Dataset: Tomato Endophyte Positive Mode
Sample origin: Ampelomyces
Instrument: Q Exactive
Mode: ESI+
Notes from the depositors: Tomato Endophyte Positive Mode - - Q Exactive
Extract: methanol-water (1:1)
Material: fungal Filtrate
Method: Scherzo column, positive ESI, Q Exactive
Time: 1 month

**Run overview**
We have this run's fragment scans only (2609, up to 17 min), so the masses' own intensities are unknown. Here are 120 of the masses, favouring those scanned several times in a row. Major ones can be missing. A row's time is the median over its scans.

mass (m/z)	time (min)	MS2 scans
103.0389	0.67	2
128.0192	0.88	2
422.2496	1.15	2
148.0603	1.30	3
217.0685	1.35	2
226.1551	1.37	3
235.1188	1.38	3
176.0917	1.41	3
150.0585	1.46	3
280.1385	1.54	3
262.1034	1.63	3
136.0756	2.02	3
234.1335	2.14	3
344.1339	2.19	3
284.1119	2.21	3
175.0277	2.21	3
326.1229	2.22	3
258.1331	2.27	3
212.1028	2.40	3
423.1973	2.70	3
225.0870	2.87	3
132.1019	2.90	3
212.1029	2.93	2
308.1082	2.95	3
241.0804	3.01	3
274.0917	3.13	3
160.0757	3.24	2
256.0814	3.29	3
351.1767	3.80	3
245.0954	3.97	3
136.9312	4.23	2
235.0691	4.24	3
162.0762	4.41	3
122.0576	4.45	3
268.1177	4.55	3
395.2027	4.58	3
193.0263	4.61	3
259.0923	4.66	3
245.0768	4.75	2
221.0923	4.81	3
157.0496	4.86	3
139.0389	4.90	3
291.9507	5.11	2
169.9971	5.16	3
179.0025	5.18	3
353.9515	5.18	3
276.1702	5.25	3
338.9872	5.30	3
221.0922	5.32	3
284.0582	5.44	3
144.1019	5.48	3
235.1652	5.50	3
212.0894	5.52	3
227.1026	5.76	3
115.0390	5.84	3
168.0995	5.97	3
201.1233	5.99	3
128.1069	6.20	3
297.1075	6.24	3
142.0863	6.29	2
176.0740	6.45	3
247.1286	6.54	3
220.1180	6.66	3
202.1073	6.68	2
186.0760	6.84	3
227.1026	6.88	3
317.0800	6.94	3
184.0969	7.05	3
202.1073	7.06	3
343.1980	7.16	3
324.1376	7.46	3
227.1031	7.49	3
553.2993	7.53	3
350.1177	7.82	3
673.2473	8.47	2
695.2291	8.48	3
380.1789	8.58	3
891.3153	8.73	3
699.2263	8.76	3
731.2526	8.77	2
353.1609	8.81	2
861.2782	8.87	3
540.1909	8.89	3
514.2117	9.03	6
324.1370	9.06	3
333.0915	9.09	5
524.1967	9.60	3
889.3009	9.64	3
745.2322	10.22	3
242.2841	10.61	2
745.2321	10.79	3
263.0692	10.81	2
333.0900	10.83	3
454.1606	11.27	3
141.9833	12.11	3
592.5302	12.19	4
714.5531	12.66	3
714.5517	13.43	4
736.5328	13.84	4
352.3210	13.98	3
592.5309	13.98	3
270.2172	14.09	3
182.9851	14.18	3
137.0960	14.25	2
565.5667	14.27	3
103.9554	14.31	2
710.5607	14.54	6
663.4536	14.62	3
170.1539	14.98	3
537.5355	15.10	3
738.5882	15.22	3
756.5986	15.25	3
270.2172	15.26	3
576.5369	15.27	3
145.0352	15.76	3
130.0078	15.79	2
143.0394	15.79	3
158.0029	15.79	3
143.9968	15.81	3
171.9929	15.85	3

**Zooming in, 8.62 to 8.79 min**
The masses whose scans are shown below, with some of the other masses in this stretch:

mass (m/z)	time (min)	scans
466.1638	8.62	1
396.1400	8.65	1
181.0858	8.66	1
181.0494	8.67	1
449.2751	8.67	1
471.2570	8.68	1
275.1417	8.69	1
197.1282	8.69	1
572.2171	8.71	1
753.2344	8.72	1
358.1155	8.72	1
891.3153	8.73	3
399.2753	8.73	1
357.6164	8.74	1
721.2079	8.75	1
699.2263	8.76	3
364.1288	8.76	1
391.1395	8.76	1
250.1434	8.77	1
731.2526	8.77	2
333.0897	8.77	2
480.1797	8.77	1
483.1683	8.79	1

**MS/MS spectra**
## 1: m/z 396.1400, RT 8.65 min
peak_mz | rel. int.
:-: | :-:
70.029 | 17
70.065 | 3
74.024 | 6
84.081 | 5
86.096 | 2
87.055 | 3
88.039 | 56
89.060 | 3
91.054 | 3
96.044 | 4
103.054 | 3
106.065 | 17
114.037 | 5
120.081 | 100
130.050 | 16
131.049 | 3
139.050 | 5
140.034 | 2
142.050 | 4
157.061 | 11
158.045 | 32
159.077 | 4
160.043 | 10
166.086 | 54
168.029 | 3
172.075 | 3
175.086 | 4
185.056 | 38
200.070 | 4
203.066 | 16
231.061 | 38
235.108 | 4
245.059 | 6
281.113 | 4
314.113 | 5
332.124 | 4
Ion C17H22N3O8+, likely [M+H]+ of C17H21N3O8; structure open.
Peak formulas, by exact mass:
  332.124 C16H18N3O5+ (loss of CH2O2 + H2O)
  314.113 C16H16N3O4+
  281.113 C13H17N2O5+
  231.061 C8H11N2O6+
  203.066 C7H11N2O5+
  200.070 C12H10NO2+
  185.056 C7H9N2O4+
  166.086 C9H12NO2+
  158.045 C6H8NO4+
  157.061 C6H9N2O3+
  142.050 C6H8NO3+
  139.050 C6H7N2O2+
  130.050 C5H8NO3+
  120.081 C8H10N+
  106.065 C7H8N+
  88.039 C3H6NO2+
  84.081 C5H10N+
  74.024 C2H4NO2+
  70.029 C3H4NO+
Ranked candidates for C17H21N3O8 [M+H]+:
  NC(CC(=O)NC(CC(=O)O)C(=O)NC(Cc1ccccc1)C(=O)O)C(=O)O, p=0.20
  Asp-Asp-Phe, NC(CC(=O)O)C(=O)NC(CC(=O)O)C(=O)NC(Cc1ccccc1)C(=O)O, p=0.16
  not listed, p=0.64

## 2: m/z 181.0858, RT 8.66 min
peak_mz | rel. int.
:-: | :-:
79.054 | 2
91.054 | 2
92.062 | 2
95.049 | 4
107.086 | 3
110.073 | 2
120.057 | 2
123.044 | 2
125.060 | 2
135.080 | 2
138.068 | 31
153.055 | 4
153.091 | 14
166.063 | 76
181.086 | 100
Ion C10H13O3+, likely [M+H]+ of C10H12O3; structure open.
Peak formulas, by exact mass:
  181.086 C10H13O3+ (precursor)
  166.063 C9H10O3+•
  153.091 C9H13O2+ (loss of CO)
  153.055 C8H9O3+ (loss of C2H4)
  138.068 C8H10O2+•
  95.049 C6H7O+ (loss of C4H6O2)

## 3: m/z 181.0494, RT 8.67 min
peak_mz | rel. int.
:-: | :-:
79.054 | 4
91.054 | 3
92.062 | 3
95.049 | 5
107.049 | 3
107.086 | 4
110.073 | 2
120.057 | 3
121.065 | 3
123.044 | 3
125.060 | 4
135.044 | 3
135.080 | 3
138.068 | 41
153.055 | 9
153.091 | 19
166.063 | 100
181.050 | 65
Best ion formula, uncertain: C9H9O4+.

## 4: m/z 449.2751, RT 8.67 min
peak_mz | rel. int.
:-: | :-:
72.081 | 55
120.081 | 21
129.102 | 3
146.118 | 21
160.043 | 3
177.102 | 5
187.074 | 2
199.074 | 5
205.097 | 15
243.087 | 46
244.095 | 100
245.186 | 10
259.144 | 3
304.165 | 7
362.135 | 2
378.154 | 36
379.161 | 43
Fragments with one fitting formula: 146.118 C7H16NO2+, 120.081 C8H10N+, 72.081 C4H10N+. Commonly read as 120.081 (phenylalanine immonium), though other structures fit.

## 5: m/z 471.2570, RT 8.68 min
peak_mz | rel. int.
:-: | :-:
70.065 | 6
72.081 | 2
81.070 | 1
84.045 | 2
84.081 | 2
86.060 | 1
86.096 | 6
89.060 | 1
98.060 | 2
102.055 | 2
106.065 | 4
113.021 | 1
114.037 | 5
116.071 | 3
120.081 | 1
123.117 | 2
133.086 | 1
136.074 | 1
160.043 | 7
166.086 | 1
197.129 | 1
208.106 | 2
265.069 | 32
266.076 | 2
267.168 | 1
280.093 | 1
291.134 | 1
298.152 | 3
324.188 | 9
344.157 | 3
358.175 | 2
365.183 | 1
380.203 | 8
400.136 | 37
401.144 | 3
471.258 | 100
Best ion formula, uncertain: C20H35N6O7+. This spectrum alone may not be enough to confirm it.
Peak formulas, by exact mass:
  471.258 C20H35N6O7+ (precursor)
  358.175 C19H24N3O4+
  344.157 C13H22N5O6+
  324.188 C11H26N5O6+
  266.076 C11H12N3O5+
  265.069 C11H11N3O5+•
  123.117 C9H15+
  116.071 C5H10NO2+
  106.065 C7H8N+
  102.055 C4H8NO2+
  98.060 C5H8NO+
  86.096 C5H12N+
  84.081 C5H10N+
  84.045 C4H6NO+
  72.081 C4H10N+
  70.065 C4H8N+

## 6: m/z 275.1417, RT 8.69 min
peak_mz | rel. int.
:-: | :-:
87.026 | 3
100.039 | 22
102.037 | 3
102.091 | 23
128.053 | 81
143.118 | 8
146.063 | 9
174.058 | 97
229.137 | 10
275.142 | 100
Best ion formula, uncertain: C12H23N2O3S+. Likely class: Carboxylic acids and derivatives.
Peak formulas, by exact mass:
  275.142 C12H23N2O3S+ (precursor)
  229.137 C11H21N2OS+ (loss of CH2O2)
  174.058 C7H12NO2S+
  146.063 C6H12NOS+
  143.118 C7H15N2O+
  128.053 C6H10NS+
  102.091 C5H12NO+
  100.039 C4H6NO2+

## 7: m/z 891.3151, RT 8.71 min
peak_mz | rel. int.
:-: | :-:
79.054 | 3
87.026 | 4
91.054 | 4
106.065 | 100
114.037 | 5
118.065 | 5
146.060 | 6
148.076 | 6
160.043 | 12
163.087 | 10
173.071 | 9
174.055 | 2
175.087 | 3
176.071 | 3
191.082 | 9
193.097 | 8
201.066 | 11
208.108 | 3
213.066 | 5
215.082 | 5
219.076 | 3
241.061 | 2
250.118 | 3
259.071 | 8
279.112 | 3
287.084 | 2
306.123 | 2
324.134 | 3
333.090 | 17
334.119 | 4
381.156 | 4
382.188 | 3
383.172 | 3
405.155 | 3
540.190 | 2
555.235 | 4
Fragments with one fitting formula: 118.065 C8H8N+, 106.065 C7H8N+.

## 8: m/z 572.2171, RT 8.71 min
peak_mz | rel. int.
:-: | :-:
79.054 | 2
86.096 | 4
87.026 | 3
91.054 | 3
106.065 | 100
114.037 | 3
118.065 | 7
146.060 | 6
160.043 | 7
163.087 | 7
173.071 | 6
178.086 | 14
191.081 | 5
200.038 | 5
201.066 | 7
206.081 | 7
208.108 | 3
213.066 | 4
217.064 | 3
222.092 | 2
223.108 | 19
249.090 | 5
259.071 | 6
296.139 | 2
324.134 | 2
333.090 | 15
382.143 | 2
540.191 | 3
Ion C27H34N5O7S+, likely [M+H]+ of C27H33N5O7S; structure open.
Peak formulas, by exact mass:
  223.108 C11H15N2O3+
  206.081 C11H12NO3+
  200.038 C8H10NO3S+
  191.081 C10H11N2O2+
  178.086 C10H12NO2+
  173.071 C10H9N2O+
  163.087 C9H11N2O+
  160.043 C6H10NO2S+
  146.060 C9H8NO+
  118.065 C8H8N+
  106.065 C7H8N+
  86.096 C5H12N+

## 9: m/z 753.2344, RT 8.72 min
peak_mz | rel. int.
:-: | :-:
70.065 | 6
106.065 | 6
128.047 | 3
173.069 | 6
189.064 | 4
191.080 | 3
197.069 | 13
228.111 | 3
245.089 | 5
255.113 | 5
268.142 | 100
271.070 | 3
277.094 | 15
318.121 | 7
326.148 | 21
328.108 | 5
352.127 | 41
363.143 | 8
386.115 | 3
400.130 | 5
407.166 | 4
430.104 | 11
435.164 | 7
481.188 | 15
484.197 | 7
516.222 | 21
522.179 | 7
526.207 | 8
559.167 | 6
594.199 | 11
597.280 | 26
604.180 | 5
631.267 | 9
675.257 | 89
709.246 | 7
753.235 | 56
Ion C33H42N6NaO9S2+, likely [M+Na]+ of C33H42N6O9S2; structure open. This ion alone may not settle the call.
Peak formulas, by exact mass:
  753.235 C33H42N6NaO9S2+ (precursor)
  709.246 C32H42N6NaO7S2+ (loss of CO2)
  675.257 C32H40N6NaO7S+ (loss of CH2O2S)
  631.267 C31H40N6NaO5S+
  268.142 C14H19N3NaO+
  197.069 C10H10N2NaO+
  173.069 C8H10N2NaO+
  106.065 C7H8N+
  70.065 C4H8N+

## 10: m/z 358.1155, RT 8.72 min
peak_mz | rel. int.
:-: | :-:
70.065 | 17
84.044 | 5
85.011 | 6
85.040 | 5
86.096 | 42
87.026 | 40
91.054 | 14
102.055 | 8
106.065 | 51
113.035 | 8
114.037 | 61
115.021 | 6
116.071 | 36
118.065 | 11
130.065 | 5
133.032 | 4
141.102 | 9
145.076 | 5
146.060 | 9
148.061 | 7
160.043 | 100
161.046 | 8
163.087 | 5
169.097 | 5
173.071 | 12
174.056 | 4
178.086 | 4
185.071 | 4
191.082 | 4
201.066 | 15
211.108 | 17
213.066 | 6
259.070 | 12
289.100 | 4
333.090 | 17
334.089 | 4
Fragments with one fitting formula: 169.097 C8H13N2O2+, 148.061 C5H10NO4+, 141.102 C7H13N2O+, 118.065 C8H8N+, 116.071 C5H10NO2+, 113.035 C4H5N2O2+, 106.065 C7H8N+, 102.055 C4H8NO2+, 91.054 C7H7+, 86.096 C5H12N+, 70.065 C4H8N+. Commonly read as 86.096 (leucine or isoleucine immonium), 70.065 (proline immonium), though other structures fit.

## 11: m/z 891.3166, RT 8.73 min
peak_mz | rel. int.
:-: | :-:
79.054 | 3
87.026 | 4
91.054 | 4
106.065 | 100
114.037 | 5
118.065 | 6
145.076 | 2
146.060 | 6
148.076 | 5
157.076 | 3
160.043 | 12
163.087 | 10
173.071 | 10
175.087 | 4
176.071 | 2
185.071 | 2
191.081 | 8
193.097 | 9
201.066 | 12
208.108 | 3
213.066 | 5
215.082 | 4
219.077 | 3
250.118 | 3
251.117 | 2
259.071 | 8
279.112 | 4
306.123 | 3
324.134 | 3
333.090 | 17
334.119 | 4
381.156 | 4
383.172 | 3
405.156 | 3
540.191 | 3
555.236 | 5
Fragments with one fitting formula: 118.065 C8H8N+, 106.065 C7H8N+.

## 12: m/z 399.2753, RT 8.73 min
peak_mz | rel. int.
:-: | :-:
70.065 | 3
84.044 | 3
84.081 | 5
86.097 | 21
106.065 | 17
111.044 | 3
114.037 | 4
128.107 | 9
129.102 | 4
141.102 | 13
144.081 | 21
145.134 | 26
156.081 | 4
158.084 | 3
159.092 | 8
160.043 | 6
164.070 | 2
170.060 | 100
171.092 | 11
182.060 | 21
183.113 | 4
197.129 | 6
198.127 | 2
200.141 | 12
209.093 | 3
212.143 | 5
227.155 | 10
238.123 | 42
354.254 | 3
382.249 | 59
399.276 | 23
Ion C23H35N4O2+, likely [M+H]+ of C23H34N4O2; structure open. Likely class: Carboxylic acids and derivatives.
Peak formulas, by exact mass:
  399.276 C23H35N4O2+ (precursor)
  382.249 C23H32N3O2+ (loss of NH3)
  238.123 C16H16NO+
  227.155 C15H19N2+
  212.143 C15H18N+
  197.129 C10H17N2O2+
  182.060 C12H8NO+
  171.092 C11H11N2+
  170.060 C11H8NO+
  159.092 C10H11N2+
  156.081 C11H10N+
  145.134 C7H17N2O+
  144.081 C10H10N+
  141.102 C7H13N2O+
  128.107 C7H14NO+
  106.065 C7H8N+
  86.097 C5H12N+
  84.081 C5H10N+
Ranked candidates for C23H34N4O2 [M+H]+:
  CC(=O)NCCCCCNC(=O)C1Cc2c[nH]c3cccc(c23)C(CC(C)C)N1 (in silico), p=0.14
  not listed, p=0.86

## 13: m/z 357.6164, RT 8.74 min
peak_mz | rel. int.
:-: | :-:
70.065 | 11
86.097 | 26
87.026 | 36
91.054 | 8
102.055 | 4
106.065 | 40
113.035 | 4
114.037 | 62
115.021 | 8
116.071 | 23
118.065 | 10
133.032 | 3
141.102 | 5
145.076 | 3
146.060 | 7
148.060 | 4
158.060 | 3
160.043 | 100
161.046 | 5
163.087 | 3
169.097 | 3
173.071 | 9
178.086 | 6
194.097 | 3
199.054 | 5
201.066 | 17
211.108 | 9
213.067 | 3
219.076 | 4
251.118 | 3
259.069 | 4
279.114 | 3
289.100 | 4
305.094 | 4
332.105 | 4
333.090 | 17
Fragments with one fitting formula: 141.102 C7H13N2O+, 118.065 C8H8N+, 116.071 C5H10NO2+, 106.065 C7H8N+, 91.054 C7H7+, 86.097 C5H12N+, 70.065 C4H8N+. Commonly read as 86.097 (leucine or isoleucine immonium), though other structures fit.

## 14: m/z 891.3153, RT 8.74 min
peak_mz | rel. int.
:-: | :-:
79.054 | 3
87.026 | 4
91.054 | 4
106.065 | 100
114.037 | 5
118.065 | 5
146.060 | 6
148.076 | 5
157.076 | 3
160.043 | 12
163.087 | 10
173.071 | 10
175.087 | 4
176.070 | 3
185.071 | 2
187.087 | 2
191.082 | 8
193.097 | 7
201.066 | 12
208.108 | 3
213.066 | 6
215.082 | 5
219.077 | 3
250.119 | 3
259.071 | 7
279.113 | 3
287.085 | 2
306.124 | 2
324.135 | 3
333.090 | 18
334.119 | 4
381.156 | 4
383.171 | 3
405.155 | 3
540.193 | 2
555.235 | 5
Fragments with one fitting formula: 118.065 C8H8N+, 106.065 C7H8N+.

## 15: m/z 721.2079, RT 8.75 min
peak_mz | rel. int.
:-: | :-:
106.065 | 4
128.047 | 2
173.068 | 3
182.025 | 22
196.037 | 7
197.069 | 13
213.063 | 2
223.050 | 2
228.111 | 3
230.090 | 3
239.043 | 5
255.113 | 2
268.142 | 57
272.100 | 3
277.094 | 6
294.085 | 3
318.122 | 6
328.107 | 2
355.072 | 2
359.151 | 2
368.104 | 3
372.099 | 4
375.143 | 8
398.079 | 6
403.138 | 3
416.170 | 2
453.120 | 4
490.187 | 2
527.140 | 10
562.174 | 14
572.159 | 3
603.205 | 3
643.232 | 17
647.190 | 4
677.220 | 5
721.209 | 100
[M+Na]+ of C32H38N6O8S2; probably CC1(C)SC(C(NC(=O)C(N)c2ccccc2)C(=O)NC(C(=O)NC2C(=O)N3C2SC(C)(C)C3C(=O)O)c2ccccc2)NC1C(=O)O or a near isomer. Likely class: Peptidomimetics.
Peak formulas, by exact mass:
  721.209 C32H38N6NaO8S2+ (precursor)
  677.220 C31H38N6NaO6S2+ (loss of CO2)
  647.190 C29H32N6NaO8S+ (loss of C3H6S)
  643.232 C31H36N6NaO6S+ (loss of CH2O2S)
  268.142 C14H19N3NaO+
  230.090 C10H13N3NaO2+
  228.111 C11H15N3NaO+
  197.069 C10H10N2NaO+
  196.037 C10H7NNaO2+
  182.025 C6H9NNaO2S+
  173.068 C8H10N2NaO+
  106.065 C7H8N+

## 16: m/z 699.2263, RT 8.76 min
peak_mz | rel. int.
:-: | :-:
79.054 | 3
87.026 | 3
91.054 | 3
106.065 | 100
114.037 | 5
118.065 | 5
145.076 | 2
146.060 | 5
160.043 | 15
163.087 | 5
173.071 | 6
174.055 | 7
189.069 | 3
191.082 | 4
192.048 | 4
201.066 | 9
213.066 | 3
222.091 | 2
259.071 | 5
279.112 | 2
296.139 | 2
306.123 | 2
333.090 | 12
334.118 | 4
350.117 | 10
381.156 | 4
Comes out with scan 15, and the two masses fit one molecule, C32H38N6O8S2, as [M+Na]+ there and [M+H]+ here. So this ion is probably C32H39N6O8S2+.
Peak formulas, by exact mass:
  174.055 C10H8NO2+
  173.071 C10H9N2O+
  163.087 C9H11N2O+
  160.043 C6H10NO2S+
  146.060 C9H8NO+
  118.065 C8H8N+
  114.037 C5H8NS+
  106.065 C7H8N+
Ranked candidates:
  CC1(C)SC(C(NC(=O)C(N)c2ccccc2)C(=O)NC(C(=O)NC2C(=O)N3C2SC(C)(C)C3C(=O)O)c2ccccc2)NC1C(=O)O as [M+H]+, p=0.47
  Ampicillin, CC1(C)SC2C(NC(=O)C(N)c3ccccc3)C(=O)N2C1C(=O)O as [2M+H]+, p=0.20
  not listed, p=0.33

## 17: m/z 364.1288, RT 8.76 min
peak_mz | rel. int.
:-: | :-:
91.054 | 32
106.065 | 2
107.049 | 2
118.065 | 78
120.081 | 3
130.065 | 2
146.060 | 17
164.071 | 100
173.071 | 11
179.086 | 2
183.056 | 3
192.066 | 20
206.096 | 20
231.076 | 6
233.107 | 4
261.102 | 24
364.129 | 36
Composition C20H18N3O4+; not identified further.
Peak formulas, by exact mass:
  364.129 C20H18N3O4+ (precursor)
  261.102 C17H13N2O+
  233.107 C16H13N2+
  231.076 C12H11N2O3+
  206.096 C15H12N+
  192.066 C10H10NO3+
  173.071 C10H9N2O+
  164.071 C9H10NO2+
  146.060 C9H8NO+
  118.065 C8H8N+
  91.054 C7H7+

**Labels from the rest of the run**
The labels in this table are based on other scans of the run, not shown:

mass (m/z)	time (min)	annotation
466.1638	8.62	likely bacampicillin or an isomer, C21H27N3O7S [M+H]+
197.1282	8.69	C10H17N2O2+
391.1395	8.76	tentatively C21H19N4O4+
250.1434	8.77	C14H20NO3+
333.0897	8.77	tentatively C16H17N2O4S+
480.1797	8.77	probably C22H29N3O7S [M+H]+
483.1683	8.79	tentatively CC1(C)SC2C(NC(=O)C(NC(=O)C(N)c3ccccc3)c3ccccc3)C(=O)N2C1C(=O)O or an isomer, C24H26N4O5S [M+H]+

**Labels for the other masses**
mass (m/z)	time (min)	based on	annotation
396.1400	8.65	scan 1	probably C17H21N3O8 [M+H]+
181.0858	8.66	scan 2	probably C10H12O3 [M+H]+
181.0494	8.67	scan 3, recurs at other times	tentatively C9H9O4+ (perhaps background, or a peak's tail)
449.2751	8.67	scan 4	no label
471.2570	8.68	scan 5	tentatively C20H35N6O7+
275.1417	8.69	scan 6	tentatively C12H23N2O3S+
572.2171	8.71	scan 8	probably C27H33N5O7S [M+H]+
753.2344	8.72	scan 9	probably C33H42N6O9S2 [M+Na]+
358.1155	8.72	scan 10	no label
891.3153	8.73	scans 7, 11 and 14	no label
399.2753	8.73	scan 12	probably C23H34N4O2 [M+H]+
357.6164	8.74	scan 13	no label
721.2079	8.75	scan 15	likely CC1(C)SC(C(NC(=O)C(N)c2ccccc2)C(=O)NC(C(=O)NC2C(=O)N3C2SC(C)(C)C3C(=O)O)c2ccccc2)NC1C(=O)O or an isomer, C32H38N6O8S2 [M+Na]+
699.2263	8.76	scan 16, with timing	probably [M+H]+ of the molecule that gives 721.2079 (C32H38N6O8S2)
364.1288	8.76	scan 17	C20H18N3O4+
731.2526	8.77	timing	probably [M+H]+ of the molecule that gives 753.2344 (C33H42N6O9S2)

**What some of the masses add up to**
- At 8.72 min, 2 masses probably come from one molecule, C33H42N6O9S2: 753.2344 [M+Na]+ and 731.2526 [M+H]+.
- At 8.75 min, 2 masses probably come from one molecule, likely CC1(C)SC(C(NC(=O)C(N)c2ccccc2)C(=O)NC(C(=O)NC2C(=O)N3C2SC(C)(C)C3C(=O)O)c2ccccc2)NC1C(=O)O or an isomer (C32H38N6O8S2): 721.2079 [M+Na]+ and 699.2263 [M+H]+.